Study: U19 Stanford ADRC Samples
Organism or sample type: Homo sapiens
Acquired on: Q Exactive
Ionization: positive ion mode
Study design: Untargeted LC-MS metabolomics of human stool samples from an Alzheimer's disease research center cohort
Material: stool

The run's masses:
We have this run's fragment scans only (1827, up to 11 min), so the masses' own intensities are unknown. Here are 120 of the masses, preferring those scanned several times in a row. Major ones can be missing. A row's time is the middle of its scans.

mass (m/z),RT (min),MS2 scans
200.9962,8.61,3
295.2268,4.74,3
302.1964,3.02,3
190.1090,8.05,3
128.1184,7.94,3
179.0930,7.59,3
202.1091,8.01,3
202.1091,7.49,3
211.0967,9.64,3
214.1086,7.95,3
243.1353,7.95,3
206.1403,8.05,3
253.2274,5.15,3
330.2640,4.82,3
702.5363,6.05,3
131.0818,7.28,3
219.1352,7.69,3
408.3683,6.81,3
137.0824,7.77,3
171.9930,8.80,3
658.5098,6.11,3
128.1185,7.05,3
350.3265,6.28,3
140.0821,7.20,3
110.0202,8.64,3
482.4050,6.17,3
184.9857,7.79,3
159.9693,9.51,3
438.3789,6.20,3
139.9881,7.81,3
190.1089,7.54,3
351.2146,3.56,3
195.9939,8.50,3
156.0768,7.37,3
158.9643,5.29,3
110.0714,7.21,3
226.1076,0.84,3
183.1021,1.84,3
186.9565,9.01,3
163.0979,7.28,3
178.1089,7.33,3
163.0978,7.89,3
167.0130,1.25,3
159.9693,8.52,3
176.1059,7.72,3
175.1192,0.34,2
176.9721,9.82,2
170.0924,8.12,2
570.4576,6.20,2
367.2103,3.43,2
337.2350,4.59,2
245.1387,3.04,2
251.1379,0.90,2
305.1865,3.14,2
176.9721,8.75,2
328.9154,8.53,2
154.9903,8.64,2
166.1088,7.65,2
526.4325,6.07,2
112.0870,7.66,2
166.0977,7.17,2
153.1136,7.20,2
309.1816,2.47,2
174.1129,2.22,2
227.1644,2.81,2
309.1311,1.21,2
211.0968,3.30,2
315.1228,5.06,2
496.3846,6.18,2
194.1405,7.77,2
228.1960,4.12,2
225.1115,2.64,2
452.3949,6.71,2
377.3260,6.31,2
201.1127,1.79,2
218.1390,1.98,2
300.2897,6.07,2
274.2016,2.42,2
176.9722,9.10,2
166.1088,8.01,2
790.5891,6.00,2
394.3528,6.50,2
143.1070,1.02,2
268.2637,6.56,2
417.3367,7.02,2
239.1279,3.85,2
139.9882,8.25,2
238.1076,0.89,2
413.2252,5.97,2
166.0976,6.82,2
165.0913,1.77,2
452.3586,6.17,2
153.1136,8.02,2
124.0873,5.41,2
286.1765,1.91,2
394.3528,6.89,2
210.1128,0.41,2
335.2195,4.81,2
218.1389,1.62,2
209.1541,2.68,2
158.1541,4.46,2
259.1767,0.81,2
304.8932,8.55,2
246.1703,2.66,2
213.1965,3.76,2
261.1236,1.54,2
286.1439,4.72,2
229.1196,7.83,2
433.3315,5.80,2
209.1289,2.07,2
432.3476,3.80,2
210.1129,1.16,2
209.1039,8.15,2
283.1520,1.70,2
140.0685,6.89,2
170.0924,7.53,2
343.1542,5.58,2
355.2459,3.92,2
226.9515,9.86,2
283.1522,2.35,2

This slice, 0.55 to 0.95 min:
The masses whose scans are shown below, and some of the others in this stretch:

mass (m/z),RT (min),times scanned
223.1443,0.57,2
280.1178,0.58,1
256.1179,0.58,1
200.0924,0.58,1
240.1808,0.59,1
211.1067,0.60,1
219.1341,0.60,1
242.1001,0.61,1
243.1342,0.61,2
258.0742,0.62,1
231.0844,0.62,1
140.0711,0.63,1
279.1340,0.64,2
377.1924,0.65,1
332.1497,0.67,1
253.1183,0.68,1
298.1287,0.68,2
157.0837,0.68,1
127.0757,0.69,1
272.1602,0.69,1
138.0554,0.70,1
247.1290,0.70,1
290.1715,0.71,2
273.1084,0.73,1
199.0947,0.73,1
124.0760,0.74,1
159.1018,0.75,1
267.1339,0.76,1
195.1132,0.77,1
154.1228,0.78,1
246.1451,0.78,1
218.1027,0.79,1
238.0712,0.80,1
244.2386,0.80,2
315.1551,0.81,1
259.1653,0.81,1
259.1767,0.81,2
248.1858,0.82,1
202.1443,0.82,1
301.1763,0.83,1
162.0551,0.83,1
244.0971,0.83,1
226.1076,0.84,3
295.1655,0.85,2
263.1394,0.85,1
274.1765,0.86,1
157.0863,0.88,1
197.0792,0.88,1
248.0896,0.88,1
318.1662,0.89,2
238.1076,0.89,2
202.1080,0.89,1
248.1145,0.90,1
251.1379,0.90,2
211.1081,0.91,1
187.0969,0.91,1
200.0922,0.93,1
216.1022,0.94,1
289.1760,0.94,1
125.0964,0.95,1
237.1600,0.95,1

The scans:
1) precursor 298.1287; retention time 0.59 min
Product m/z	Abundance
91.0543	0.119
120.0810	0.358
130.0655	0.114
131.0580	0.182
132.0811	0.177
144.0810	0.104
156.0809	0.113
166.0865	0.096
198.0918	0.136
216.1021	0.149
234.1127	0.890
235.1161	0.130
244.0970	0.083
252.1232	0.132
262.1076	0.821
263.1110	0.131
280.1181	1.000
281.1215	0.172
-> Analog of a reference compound (O=CC(NC(Cc1ccccc1)C(=O)O)C(O)C(O)C(O)CO); mass difference -30.0106, -CH2O. (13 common, 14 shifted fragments) So [M+H]+ of C14H19NO6. The formula is firmer than the structure.
Annotated peaks: 91.0543 = C7H7+; 120.0810 = C8H10N+; 130.0655 = C9H8N+; 132.0811 = C9H10N+; 144.0810 = C10H10N+; 156.0809 = C11H10N+; 166.0865 = C9H12NO2+; 198.0918 = C13H12NO+; 216.1021 = C13H14NO2+; 234.1127 = C13H16NO3+ (loss of CH2O2 + H2O); 244.0970 = C14H14NO3+ (loss of 3 H2O); 252.1232 = C13H18NO4+ (loss of CH2O2); 262.1076 = C14H16NO4+ (loss of 2 H2O); 280.1181 = C14H18NO5+ (loss of H2O)

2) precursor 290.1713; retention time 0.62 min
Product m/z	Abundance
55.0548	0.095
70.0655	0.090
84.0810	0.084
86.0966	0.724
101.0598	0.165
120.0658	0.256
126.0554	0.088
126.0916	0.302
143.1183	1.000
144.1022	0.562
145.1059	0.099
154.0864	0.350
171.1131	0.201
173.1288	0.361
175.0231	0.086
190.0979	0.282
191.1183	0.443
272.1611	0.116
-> Likely formula C12H23N3O5 ([M+H]+, ion C12H24N3O5+).
Annotated peaks: 55.0548 = C4H7+; 70.0655 = C4H8N+; 84.0810 = C5H10N+; 86.0966 = C5H12N+; 101.0598 = C5H9O2+; 120.0658 = C4H10NO3+; 126.0554 = C6H8NO2+; 126.0916 = C7H12NO+; 143.1183 = C7H15N2O+; 144.1022 = C7H14NO2+; 154.0864 = C8H12NO2+; 171.1131 = C8H15N2O2+; 173.1288 = C8H17N2O2+; 190.0979 = C10H12N3O+; 191.1183 = C11H15N2O+; 272.1611 = C12H22N3O4+ (loss of H2O)

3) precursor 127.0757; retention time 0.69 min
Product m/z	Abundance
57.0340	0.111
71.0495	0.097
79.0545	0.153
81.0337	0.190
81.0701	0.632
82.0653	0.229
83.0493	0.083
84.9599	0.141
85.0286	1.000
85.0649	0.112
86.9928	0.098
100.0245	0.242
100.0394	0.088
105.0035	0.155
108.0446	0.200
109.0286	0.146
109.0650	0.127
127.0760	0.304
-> Composition C7H11O2+; not identified further.
Annotated peaks: 57.0340 = C3H5O+ (loss of C4H6O); 71.0495 = C4H7O+ (loss of C3H4O); 79.0545 = C6H7+ (loss of CH4O2); 81.0337 = C5H5O+ (loss of C2H6O); 81.0701 = C6H9+ (loss of CH2O2); 83.0493 = C5H7O+ (loss of C2H4O); 85.0286 = C4H5O2+ (loss of C3H6); 85.0649 = C5H9O+ (loss of C2H2O); 109.0650 = C7H9O+ (loss of H2O); 127.0760 = precursor

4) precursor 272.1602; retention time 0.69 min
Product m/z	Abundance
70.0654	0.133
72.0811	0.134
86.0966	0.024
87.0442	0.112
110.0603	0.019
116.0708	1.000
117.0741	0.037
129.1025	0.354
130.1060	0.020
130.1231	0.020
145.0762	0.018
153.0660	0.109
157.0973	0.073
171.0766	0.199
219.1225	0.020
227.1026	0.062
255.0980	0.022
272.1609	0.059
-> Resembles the [M+H]+ spectrum of Valylproline (CC(C)C(N)C(=O)N1CCCC1C(=O)O, m/z 215.1390); the precursor differs by +C2H3NO. (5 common, 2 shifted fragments) Ion C12H22N3O4+, neutral C12H21N3O4. The scaffold is a hypothesis.
Annotated peaks: 70.0654 = C4H8N+; 72.0811 = C4H10N+; 86.0966 = C5H12N+; 116.0708 = C5H10NO2+; 129.1025 = C6H13N2O+; 227.1026 = C10H15N2O4+ (loss of C2H7N); 272.1609 = precursor

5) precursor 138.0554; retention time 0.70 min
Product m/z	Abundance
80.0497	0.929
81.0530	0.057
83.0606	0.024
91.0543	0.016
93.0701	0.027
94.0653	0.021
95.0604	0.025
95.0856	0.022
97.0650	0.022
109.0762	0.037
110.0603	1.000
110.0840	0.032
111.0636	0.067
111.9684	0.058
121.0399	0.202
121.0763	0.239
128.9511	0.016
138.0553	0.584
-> Composition C7H8NO2+; not identified further.
Annotated peaks: 80.0497 = C5H6N+ (loss of C2H2O2); 110.0603 = C6H8NO+ (loss of CO); 138.0553 = precursor

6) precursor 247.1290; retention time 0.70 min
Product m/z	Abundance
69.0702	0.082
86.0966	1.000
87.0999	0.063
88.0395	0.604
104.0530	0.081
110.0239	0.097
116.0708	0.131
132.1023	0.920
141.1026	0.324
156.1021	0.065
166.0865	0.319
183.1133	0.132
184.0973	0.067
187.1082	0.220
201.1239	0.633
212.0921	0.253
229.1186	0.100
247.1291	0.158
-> Putatively aspartylleucine (C10H18N2O5, [M+H]+): CC(C)CC(NC(=O)C(N)CC(=O)O)C(=O)O A positional isomer or stereoisomer could give the same spectrum. Belongs to Carboxylic acids and derivatives.
Annotated peaks: 69.0702 = C5H9+; 86.0966 = C5H12N+; 88.0395 = C3H6NO2+; 110.0239 = C5H4NO2+; 116.0708 = C5H10NO2+; 132.1023 = C6H14NO2+; 141.1026 = C7H13N2O+; 156.1021 = C8H14NO2+ (loss of C2H5NO3); 166.0865 = C9H12NO2+; 183.1133 = C9H15N2O2+ (loss of CH2O2 + H2O); 184.0973 = C9H14NO3+ (loss of CH5NO2); 187.1082 = C8H15N2O3+ (loss of C2H4O2); 201.1239 = C9H17N2O3+ (loss of CH2O2); 212.0921 = C10H14NO4+ (loss of H2O + NH3); 229.1186 = C10H17N2O4+ (loss of H2O); 247.1291 = precursor

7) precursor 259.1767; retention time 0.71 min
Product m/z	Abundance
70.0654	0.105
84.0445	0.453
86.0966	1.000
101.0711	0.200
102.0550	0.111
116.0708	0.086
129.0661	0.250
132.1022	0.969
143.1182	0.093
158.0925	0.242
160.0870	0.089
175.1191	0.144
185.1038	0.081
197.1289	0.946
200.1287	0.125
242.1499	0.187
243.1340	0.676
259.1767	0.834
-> Likely formula C11H22N4O3 ([M+H]+, ion C11H23N4O3+). Class: Carboxylic acids and derivatives.
Annotated peaks: 70.0654 = C4H8N+; 84.0445 = C4H6NO+; 86.0966 = C5H12N+; 101.0711 = C4H9N2O+; 102.0550 = C4H8NO2+; 116.0708 = C5H10NO2+; 129.0661 = C5H9N2O2+; 132.1022 = C6H14NO2+; 143.1182 = C7H15N2O+; 158.0925 = C6H12N3O2+; 160.0870 = C9H10N3+; 175.1191 = C6H15N4O2+ (loss of C5H8O); 185.1038 = C7H13N4O2+ (loss of C4H10O); 197.1289 = C10H17N2O2+ (loss of CH6N2O); 200.1287 = C10H18NO3+ (loss of CH5N3); 242.1499 = C11H20N3O3+ (loss of NH3); 259.1767 = precursor

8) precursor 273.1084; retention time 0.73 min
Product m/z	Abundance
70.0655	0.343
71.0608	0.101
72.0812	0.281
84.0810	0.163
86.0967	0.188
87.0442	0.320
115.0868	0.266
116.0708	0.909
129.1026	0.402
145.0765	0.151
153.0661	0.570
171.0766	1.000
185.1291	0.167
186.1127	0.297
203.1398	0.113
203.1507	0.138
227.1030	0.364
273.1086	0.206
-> Likely formula C11H16N2O6 ([M+H]+, ion C11H17N2O6+).
Annotated peaks: 70.0655 = C4H8N+; 71.0608 = C3H7N2+; 72.0812 = C4H10N+; 84.0810 = C5H10N+; 86.0967 = C5H12N+; 87.0442 = C4H7O2+; 115.0868 = C5H11N2O+; 116.0708 = C5H10NO2+; 129.1026 = C6H13N2O+; 145.0765 = C9H9N2+; 153.0661 = C7H9N2O2+; 171.0766 = C7H11N2O3+; 185.1291 = C9H17N2O2+ (loss of C2O4); 186.1127 = C9H16NO3+ (loss of C2HNO3); 227.1030 = C10H15N2O4+ (loss of CH2O2); 273.1086 = precursor

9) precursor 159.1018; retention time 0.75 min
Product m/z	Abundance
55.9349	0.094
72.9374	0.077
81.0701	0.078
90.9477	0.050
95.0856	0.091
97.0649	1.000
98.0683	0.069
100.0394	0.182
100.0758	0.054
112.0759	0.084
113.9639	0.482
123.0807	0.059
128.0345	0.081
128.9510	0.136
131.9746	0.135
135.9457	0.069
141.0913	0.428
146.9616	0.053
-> Likely formula C8H14O3 ([M+H]+, ion C8H15O3+).
Annotated peaks: 81.0701 = C6H9+ (loss of C2H6O3); 95.0856 = C7H11+ (loss of CH2O2 + H2O); 97.0649 = C6H9O+ (loss of C2H6O2); 123.0807 = C8H11O+ (loss of 2 H2O); 141.0913 = C8H13O2+ (loss of H2O)

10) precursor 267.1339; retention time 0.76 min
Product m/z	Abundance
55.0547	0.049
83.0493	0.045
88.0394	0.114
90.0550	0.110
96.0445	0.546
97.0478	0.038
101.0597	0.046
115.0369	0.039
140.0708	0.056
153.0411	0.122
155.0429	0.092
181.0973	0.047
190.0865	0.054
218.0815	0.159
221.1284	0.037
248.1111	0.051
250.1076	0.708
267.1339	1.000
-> Composition C13H19N2O4+; not identified further.
Annotated peaks: 55.0547 = C4H7+; 83.0493 = C5H7O+; 88.0394 = C3H6NO2+; 90.0550 = C3H8NO2+; 96.0445 = C5H6NO+; 101.0597 = C5H9O2+; 140.0708 = C7H10NO2+; 181.0973 = C9H13N2O2+ (loss of C4H6O2); 190.0865 = C11H12NO2+ (loss of C2H7NO2); 218.0815 = C12H12NO3+; 221.1284 = C12H17N2O2+ (loss of CH2O2); 250.1076 = C13H16NO4+ (loss of NH3); 267.1339 = precursor

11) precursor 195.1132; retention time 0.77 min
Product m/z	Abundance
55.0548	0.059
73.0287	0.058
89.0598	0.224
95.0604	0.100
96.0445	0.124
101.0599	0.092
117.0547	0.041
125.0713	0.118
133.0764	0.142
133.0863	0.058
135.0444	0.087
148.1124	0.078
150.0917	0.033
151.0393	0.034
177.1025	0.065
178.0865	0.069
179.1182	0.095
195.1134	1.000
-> Composition C10H15N2O2+; not identified further.
Annotated peaks: 55.0548 = C4H7+; 73.0287 = C3H5O2+; 95.0604 = C5H7N2+; 96.0445 = C5H6NO+ (loss of C5H9NO); 101.0599 = C5H9O2+ (loss of C5H6N2); 125.0713 = C6H9N2O+ (loss of C4H6O); 133.0764 = C8H9N2+ (loss of C2H6O2); 135.0444 = C8H7O2+ (loss of C2H8N2); 150.0917 = C9H12NO+ (loss of CH3NO); 177.1025 = C10H13N2O+ (loss of H2O); 178.0865 = C10H12NO2+ (loss of NH3); 195.1134 = precursor

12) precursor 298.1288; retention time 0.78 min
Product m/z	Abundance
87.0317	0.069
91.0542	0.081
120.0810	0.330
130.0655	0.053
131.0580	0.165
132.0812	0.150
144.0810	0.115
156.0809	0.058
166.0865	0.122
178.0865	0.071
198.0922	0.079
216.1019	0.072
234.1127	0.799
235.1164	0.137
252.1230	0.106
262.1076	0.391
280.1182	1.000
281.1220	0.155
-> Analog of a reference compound (O=CC(NC(Cc1ccccc1)C(=O)O)C(O)C(O)C(O)CO); mass difference -30.0106, -CH2O. 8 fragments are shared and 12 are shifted. So [M+H]+ of C14H19NO6. Treat the relationship as a lead only.
Annotated peaks: 91.0542 = C7H7+; 120.0810 = C8H10N+; 130.0655 = C9H8N+; 132.0812 = C9H10N+; 144.0810 = C10H10N+; 156.0809 = C11H10N+; 166.0865 = C9H12NO2+; 178.0865 = C10H12NO2+; 198.0922 = C13H12NO+; 216.1019 = C13H14NO2+; 234.1127 = C13H16NO3+ (loss of CH2O2 + H2O); 252.1230 = C13H18NO4+ (loss of CH2O2); 262.1076 = C14H16NO4+ (loss of 2 H2O); 280.1182 = C14H18NO5+ (loss of H2O)

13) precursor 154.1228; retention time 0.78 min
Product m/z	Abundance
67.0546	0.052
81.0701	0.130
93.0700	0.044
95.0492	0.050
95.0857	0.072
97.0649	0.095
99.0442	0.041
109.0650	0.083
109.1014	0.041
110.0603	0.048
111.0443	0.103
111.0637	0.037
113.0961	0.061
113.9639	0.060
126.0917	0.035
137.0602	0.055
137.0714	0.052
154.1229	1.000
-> Composition C9H16NO+; not identified further.
Annotated peaks: 67.0546 = C5H7+ (loss of C4H9NO); 81.0701 = C6H9+ (loss of C3H7NO); 93.0700 = C7H9+ (loss of C2H7NO); 95.0492 = C6H7O+ (loss of C3H9N); 95.0857 = C7H11+ (loss of C2H5NO); 97.0649 = C6H9O+ (loss of C3H7N); 109.0650 = C7H9O+ (loss of C2H7N); 109.1014 = C8H13+ (loss of CH3NO); 110.0603 = C6H8NO+ (loss of C3H8); 113.0961 = C7H13O+ (loss of C2H3N); 126.0917 = C7H12NO+ (loss of C2H4); 154.1229 = precursor

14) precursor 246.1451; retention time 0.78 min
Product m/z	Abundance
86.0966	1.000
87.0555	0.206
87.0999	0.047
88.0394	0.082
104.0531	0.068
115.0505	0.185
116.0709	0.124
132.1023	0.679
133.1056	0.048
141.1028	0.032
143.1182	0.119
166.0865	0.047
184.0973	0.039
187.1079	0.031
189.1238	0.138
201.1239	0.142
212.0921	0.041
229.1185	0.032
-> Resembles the [M+H]+ spectrum of aspartylleucine (CC(C)CC(NC(=O)C(N)CC(=O)O)C(=O)O, m/z 247.1288); the precursor differs by +HN -O. 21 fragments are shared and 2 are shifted. That gives C10H19N3O4 ([M+H]+). Suggests O replaced by NH (such as acid to amide). The scaffold is a hypothesis.
Annotated peaks: 86.0966 = C5H12N+; 87.0555 = C3H7N2O+; 88.0394 = C3H6NO2+; 115.0505 = C4H7N2O2+; 116.0709 = C5H10NO2+; 132.1023 = C6H14NO2+; 141.1028 = C7H13N2O+; 143.1182 = C7H15N2O+; 166.0865 = C9H12NO2+; 184.0973 = C9H14NO3+ (loss of CH6N2O); 187.1079 = C8H15N2O3+ (loss of C2H5NO); 189.1238 = C8H17N2O3+ (loss of C2H3NO); 201.1239 = C9H17N2O3+ (loss of CH3NO); 229.1185 = C10H17N2O4+ (loss of NH3)

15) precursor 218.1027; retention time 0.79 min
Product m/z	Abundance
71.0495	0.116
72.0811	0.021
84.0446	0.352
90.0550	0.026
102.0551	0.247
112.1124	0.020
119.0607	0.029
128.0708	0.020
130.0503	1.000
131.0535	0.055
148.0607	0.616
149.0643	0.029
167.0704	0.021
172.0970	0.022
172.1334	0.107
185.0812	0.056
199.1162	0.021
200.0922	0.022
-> Likely formula C9H15NO5 ([M+H]+, ion C9H16NO5+). Class: Carboxylic acids and derivatives.
Annotated peaks: 71.0495 = C4H7O+; 84.0446 = C4H6NO+; 102.0551 = C4H8NO2+; 130.0503 = C5H8NO3+ (loss of C4H8O2); 148.0607 = C5H10NO4+ (loss of C4H6O)
Structure candidates for C9H15NO5 [M+H]+, most likely first: 2-(butanoylamino)pentanedioic acid, CCCC(=O)NC(CCC(=O)O)C(=O)O: 0.43; other: 0.57

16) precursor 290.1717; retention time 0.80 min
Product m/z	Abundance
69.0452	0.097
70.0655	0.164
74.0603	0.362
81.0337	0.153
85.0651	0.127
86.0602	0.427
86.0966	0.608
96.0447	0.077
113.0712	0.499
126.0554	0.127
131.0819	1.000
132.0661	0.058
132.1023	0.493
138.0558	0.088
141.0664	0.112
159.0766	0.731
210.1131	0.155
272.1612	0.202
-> Likely formula C12H23N3O5 ([M+H]+, ion C12H24N3O5+).
Annotated peaks: 69.0452 = C3H5N2+; 70.0655 = C4H8N+; 74.0603 = C3H8NO+; 81.0337 = C5H5O+; 85.0651 = C5H9O+; 86.0602 = C4H8NO+; 86.0966 = C5H12N+; 96.0447 = C5H6NO+; 113.0712 = C5H9N2O+; 126.0554 = C6H8NO2+; 131.0819 = C5H11N2O2+; 132.0661 = C5H10NO3+; 132.1023 = C6H14NO2+; 138.0558 = C7H8NO2+; 141.0664 = C6H9N2O2+; 159.0766 = C6H11N2O3+; 210.1131 = C11H16NO3+; 272.1612 = C12H22N3O4+ (loss of H2O)

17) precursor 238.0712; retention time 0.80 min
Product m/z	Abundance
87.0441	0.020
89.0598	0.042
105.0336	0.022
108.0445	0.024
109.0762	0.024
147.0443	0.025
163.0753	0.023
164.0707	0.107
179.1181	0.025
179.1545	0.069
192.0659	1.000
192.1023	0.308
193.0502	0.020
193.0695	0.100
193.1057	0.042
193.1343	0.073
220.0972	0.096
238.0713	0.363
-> Likely formula C11H11NO5 ([M+H]+, ion C11H12NO5+).
Annotated peaks: 164.0707 = C9H10NO2+ (loss of C2H2O3); 192.0659 = C10H10NO3+ (loss of CH2O2); 238.0713 = precursor

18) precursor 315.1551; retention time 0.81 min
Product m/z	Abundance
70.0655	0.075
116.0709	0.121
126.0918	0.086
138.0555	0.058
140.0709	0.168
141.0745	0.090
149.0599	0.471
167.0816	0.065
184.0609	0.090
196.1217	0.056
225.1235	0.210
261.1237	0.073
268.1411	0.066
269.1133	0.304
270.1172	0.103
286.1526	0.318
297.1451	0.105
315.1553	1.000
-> Best ion formula, uncertain: C14H23N2O6+.
Annotated peaks: 70.0655 = C4H8N+; 116.0709 = C5H10NO2+; 126.0918 = C7H12NO+; 138.0555 = C7H8NO2+; 140.0709 = C7H10NO2+; 149.0599 = C9H9O2+; 167.0816 = C8H11N2O2+; 184.0609 = C8H10NO4+; 196.1217 = C10H16N2O2+•; 225.1235 = C11H17N2O3+ (loss of C3H6O3); 261.1237 = C14H17N2O3+ (loss of 3 H2O); 268.1411 = C13H20N2O4+•; 269.1133 = C12H17N2O5+ (loss of C2H6O); 286.1526 = C13H22N2O5+•; 297.1451 = C14H21N2O5+ (loss of H2O); 315.1553 = precursor

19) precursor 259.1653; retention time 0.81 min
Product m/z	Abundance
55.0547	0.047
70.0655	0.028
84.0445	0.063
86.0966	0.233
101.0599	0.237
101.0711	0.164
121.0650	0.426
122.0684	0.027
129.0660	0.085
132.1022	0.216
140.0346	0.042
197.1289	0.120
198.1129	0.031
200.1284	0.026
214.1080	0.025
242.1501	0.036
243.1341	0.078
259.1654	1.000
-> Composition C12H23N2O4+; not identified further. Class: Carboxylic acids and derivatives.
Annotated peaks: 55.0547 = C4H7+; 70.0655 = C4H8N+; 84.0445 = C4H6NO+; 86.0966 = C5H12N+; 101.0599 = C5H9O2+; 101.0711 = C4H9N2O+; 121.0650 = C8H9O+; 129.0660 = C5H9N2O2+; 132.1022 = C6H14NO2+; 140.0346 = C6H6NO3+; 197.1289 = C10H17N2O2+ (loss of C2H6O2); 198.1129 = C10H16NO3+ (loss of C2H7NO); 200.1284 = C10H18NO3+ (loss of C2H5NO); 214.1080 = C10H16NO4+ (loss of C2H7N); 243.1341 = C11H19N2O4+ (loss of CH4); 259.1654 = precursor

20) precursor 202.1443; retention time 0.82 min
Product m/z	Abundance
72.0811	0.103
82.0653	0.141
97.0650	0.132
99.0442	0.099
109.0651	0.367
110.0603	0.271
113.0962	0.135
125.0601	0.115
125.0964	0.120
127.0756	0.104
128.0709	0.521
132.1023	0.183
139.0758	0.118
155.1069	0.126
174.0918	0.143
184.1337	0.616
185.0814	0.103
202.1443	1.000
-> Composition C10H20NO3+; not identified further.
Annotated peaks: 72.0811 = C4H10N+; 82.0653 = C5H8N+; 97.0650 = C6H9O+; 99.0442 = C5H7O2+; 109.0651 = C7H9O+; 110.0603 = C6H8NO+; 113.0962 = C7H13O+ (loss of C3H7NO2); 125.0601 = C7H9O2+; 125.0964 = C8H13O+ (loss of C2H7NO2); 127.0756 = C7H11O2+ (loss of C3H9NO); 128.0709 = C6H10NO2+ (loss of C4H10O); 132.1023 = C6H14NO2+ (loss of C4H6O); 139.0758 = C8H11O2+; 155.1069 = C9H15O2+ (loss of CH5NO); 184.1337 = C10H18NO2+ (loss of H2O); 202.1443 = precursor

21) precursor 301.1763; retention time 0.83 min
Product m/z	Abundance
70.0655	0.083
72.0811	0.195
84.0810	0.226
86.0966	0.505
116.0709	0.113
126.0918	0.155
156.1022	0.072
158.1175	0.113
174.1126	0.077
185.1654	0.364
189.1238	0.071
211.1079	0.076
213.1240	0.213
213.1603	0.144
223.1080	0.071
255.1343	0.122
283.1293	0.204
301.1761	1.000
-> Composition C14H25N2O5+; not identified further. Class: Carboxylic acids and derivatives.
Annotated peaks: 70.0655 = C4H8N+; 72.0811 = C4H10N+; 84.0810 = C5H10N+; 86.0966 = C5H12N+; 116.0709 = C5H10NO2+; 126.0918 = C7H12NO+; 156.1022 = C8H14NO2+; 158.1175 = C8H16NO2+; 174.1126 = C8H16NO3+; 185.1654 = C10H21N2O+; 189.1238 = C8H17N2O3+; 211.1079 = C10H15N2O3+ (loss of C4H10O2); 213.1240 = C10H17N2O3+ (loss of C4H8O2); 213.1603 = C11H21N2O2+ (loss of C3H4O3); 223.1080 = C11H15N2O3+; 255.1343 = C12H19N2O4+ (loss of C2H6O); 301.1761 = precursor

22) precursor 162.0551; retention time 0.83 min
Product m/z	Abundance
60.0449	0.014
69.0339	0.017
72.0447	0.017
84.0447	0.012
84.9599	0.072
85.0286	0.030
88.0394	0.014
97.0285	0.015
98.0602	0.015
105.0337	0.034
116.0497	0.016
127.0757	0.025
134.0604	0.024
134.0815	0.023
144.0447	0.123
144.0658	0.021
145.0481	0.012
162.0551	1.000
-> Composition C9H8NO2+; not identified further.
Annotated peaks: 69.0339 = C4H5O+ (loss of C5H3NO); 85.0286 = C4H5O2+ (loss of C5H3N); 97.0285 = C5H5O2+ (loss of C4H3N); 105.0337 = C7H5O+ (loss of C2H3NO); 116.0497 = C8H6N+ (loss of CH2O2); 134.0604 = C8H8NO+ (loss of CO); 144.0447 = C9H6NO+ (loss of H2O); 162.0551 = precursor

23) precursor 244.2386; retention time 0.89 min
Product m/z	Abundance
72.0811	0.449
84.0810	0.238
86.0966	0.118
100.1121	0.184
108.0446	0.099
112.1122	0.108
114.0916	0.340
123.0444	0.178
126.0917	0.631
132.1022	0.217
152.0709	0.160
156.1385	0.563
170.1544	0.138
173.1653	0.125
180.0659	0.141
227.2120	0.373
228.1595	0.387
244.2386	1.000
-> Likely formula C13H29N3O ([M+H]+, ion C13H30N3O+).
Annotated peaks: 72.0811 = C4H10N+; 84.0810 = C5H10N+; 86.0966 = C5H12N+; 100.1121 = C6H14N+; 112.1122 = C7H14N+; 114.0916 = C6H12NO+; 126.0917 = C7H12NO+; 156.1385 = C9H18NO+ (loss of C4H12N2); 170.1544 = C10H20NO+ (loss of C3H10N2); 173.1653 = C9H21N2O+ (loss of C4H9N); 227.2120 = C13H27N2O+ (loss of NH3); 244.2386 = precursor

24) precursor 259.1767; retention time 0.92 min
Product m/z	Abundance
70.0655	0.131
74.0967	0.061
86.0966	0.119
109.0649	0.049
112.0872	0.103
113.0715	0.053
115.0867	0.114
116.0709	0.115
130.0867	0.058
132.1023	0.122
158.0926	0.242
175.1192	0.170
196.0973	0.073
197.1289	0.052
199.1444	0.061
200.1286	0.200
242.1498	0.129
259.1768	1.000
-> Tentative: Arg-C5:0 (C11H22N4O3, [M+H]+), OC(=O)C(CCCNC(=N)N)NC(=O)CCCC, or a close isomer.
Annotated peaks: 70.0655 = C4H8N+; 86.0966 = C5H12N+; 112.0872 = C5H10N3+; 113.0715 = C5H9N2O+; 115.0867 = C5H11N2O+; 116.0709 = C5H10NO2+; 158.0926 = C6H12N3O2+; 175.1192 = C6H15N4O2+ (loss of C5H8O); 199.1444 = C10H19N2O2+ (loss of CH4N2O); 200.1286 = C10H18NO3+ (loss of CH5N3); 242.1498 = C11H20N3O3+ (loss of NH3); 259.1768 = precursor

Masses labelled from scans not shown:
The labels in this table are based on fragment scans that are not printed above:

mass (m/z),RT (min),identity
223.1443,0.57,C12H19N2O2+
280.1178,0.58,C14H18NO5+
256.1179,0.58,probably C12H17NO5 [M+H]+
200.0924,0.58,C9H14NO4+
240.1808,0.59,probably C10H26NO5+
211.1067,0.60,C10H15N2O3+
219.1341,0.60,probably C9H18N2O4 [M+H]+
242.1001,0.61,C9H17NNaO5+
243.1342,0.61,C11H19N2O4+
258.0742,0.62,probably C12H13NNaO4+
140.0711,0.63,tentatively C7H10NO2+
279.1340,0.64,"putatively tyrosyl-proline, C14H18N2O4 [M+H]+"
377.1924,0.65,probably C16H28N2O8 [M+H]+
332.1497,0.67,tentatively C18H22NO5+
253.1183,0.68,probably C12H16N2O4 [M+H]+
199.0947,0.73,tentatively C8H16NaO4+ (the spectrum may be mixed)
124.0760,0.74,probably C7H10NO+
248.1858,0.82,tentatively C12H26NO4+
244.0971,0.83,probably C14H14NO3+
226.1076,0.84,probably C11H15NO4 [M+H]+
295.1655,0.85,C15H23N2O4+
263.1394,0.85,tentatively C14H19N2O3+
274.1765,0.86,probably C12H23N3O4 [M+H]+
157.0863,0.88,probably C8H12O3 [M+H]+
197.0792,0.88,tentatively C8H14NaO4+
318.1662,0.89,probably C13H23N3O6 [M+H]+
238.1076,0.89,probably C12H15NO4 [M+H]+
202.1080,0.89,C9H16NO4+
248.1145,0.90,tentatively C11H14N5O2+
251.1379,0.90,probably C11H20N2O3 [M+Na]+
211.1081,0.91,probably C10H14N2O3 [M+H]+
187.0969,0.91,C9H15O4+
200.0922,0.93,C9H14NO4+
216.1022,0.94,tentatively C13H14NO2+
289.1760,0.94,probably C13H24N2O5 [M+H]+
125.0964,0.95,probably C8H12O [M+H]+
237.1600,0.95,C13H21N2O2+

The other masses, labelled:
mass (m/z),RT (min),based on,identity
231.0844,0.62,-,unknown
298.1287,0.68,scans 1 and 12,probably C14H19NO6 [M+H]+
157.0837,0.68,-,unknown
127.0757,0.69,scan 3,C7H11O2+
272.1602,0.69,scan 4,probably C12H21N3O4 [M+H]+
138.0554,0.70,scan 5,C7H8NO2+
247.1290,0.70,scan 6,"putatively aspartylleucine or an isomer, C10H18N2O5 [M+H]+"
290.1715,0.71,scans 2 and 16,probably C12H23N3O5 [M+H]+
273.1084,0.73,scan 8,probably C11H16N2O6 [M+H]+
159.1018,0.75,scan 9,probably C8H14O3 [M+H]+
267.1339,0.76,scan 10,C13H19N2O4+
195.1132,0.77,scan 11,C10H15N2O2+
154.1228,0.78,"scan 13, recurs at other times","C9H16NO+ (perhaps background, or a peak's tail)"
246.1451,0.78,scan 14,probably C10H19N3O4 [M+H]+
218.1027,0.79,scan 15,probably C9H15NO5 [M+H]+
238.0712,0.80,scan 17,probably C11H11NO5 [M+H]+
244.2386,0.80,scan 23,probably C13H29N3O [M+H]+
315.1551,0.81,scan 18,tentatively C14H23N2O6+
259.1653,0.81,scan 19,C12H23N2O4+
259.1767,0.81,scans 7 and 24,"tentatively Arg-C5:0 or an isomer, C11H22N4O3 [M+H]+"
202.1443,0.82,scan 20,C10H20NO3+
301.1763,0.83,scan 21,C14H25N2O5+
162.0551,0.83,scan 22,C9H8NO2+
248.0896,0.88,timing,probably [M+Na]+ of the molecule that gives 226.1076 (C11H15NO4)

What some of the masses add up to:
- At 0.84 min, 2 masses probably come from one molecule, C11H15NO4: 226.1076 [M+H]+ and 248.0896 [M+Na]+.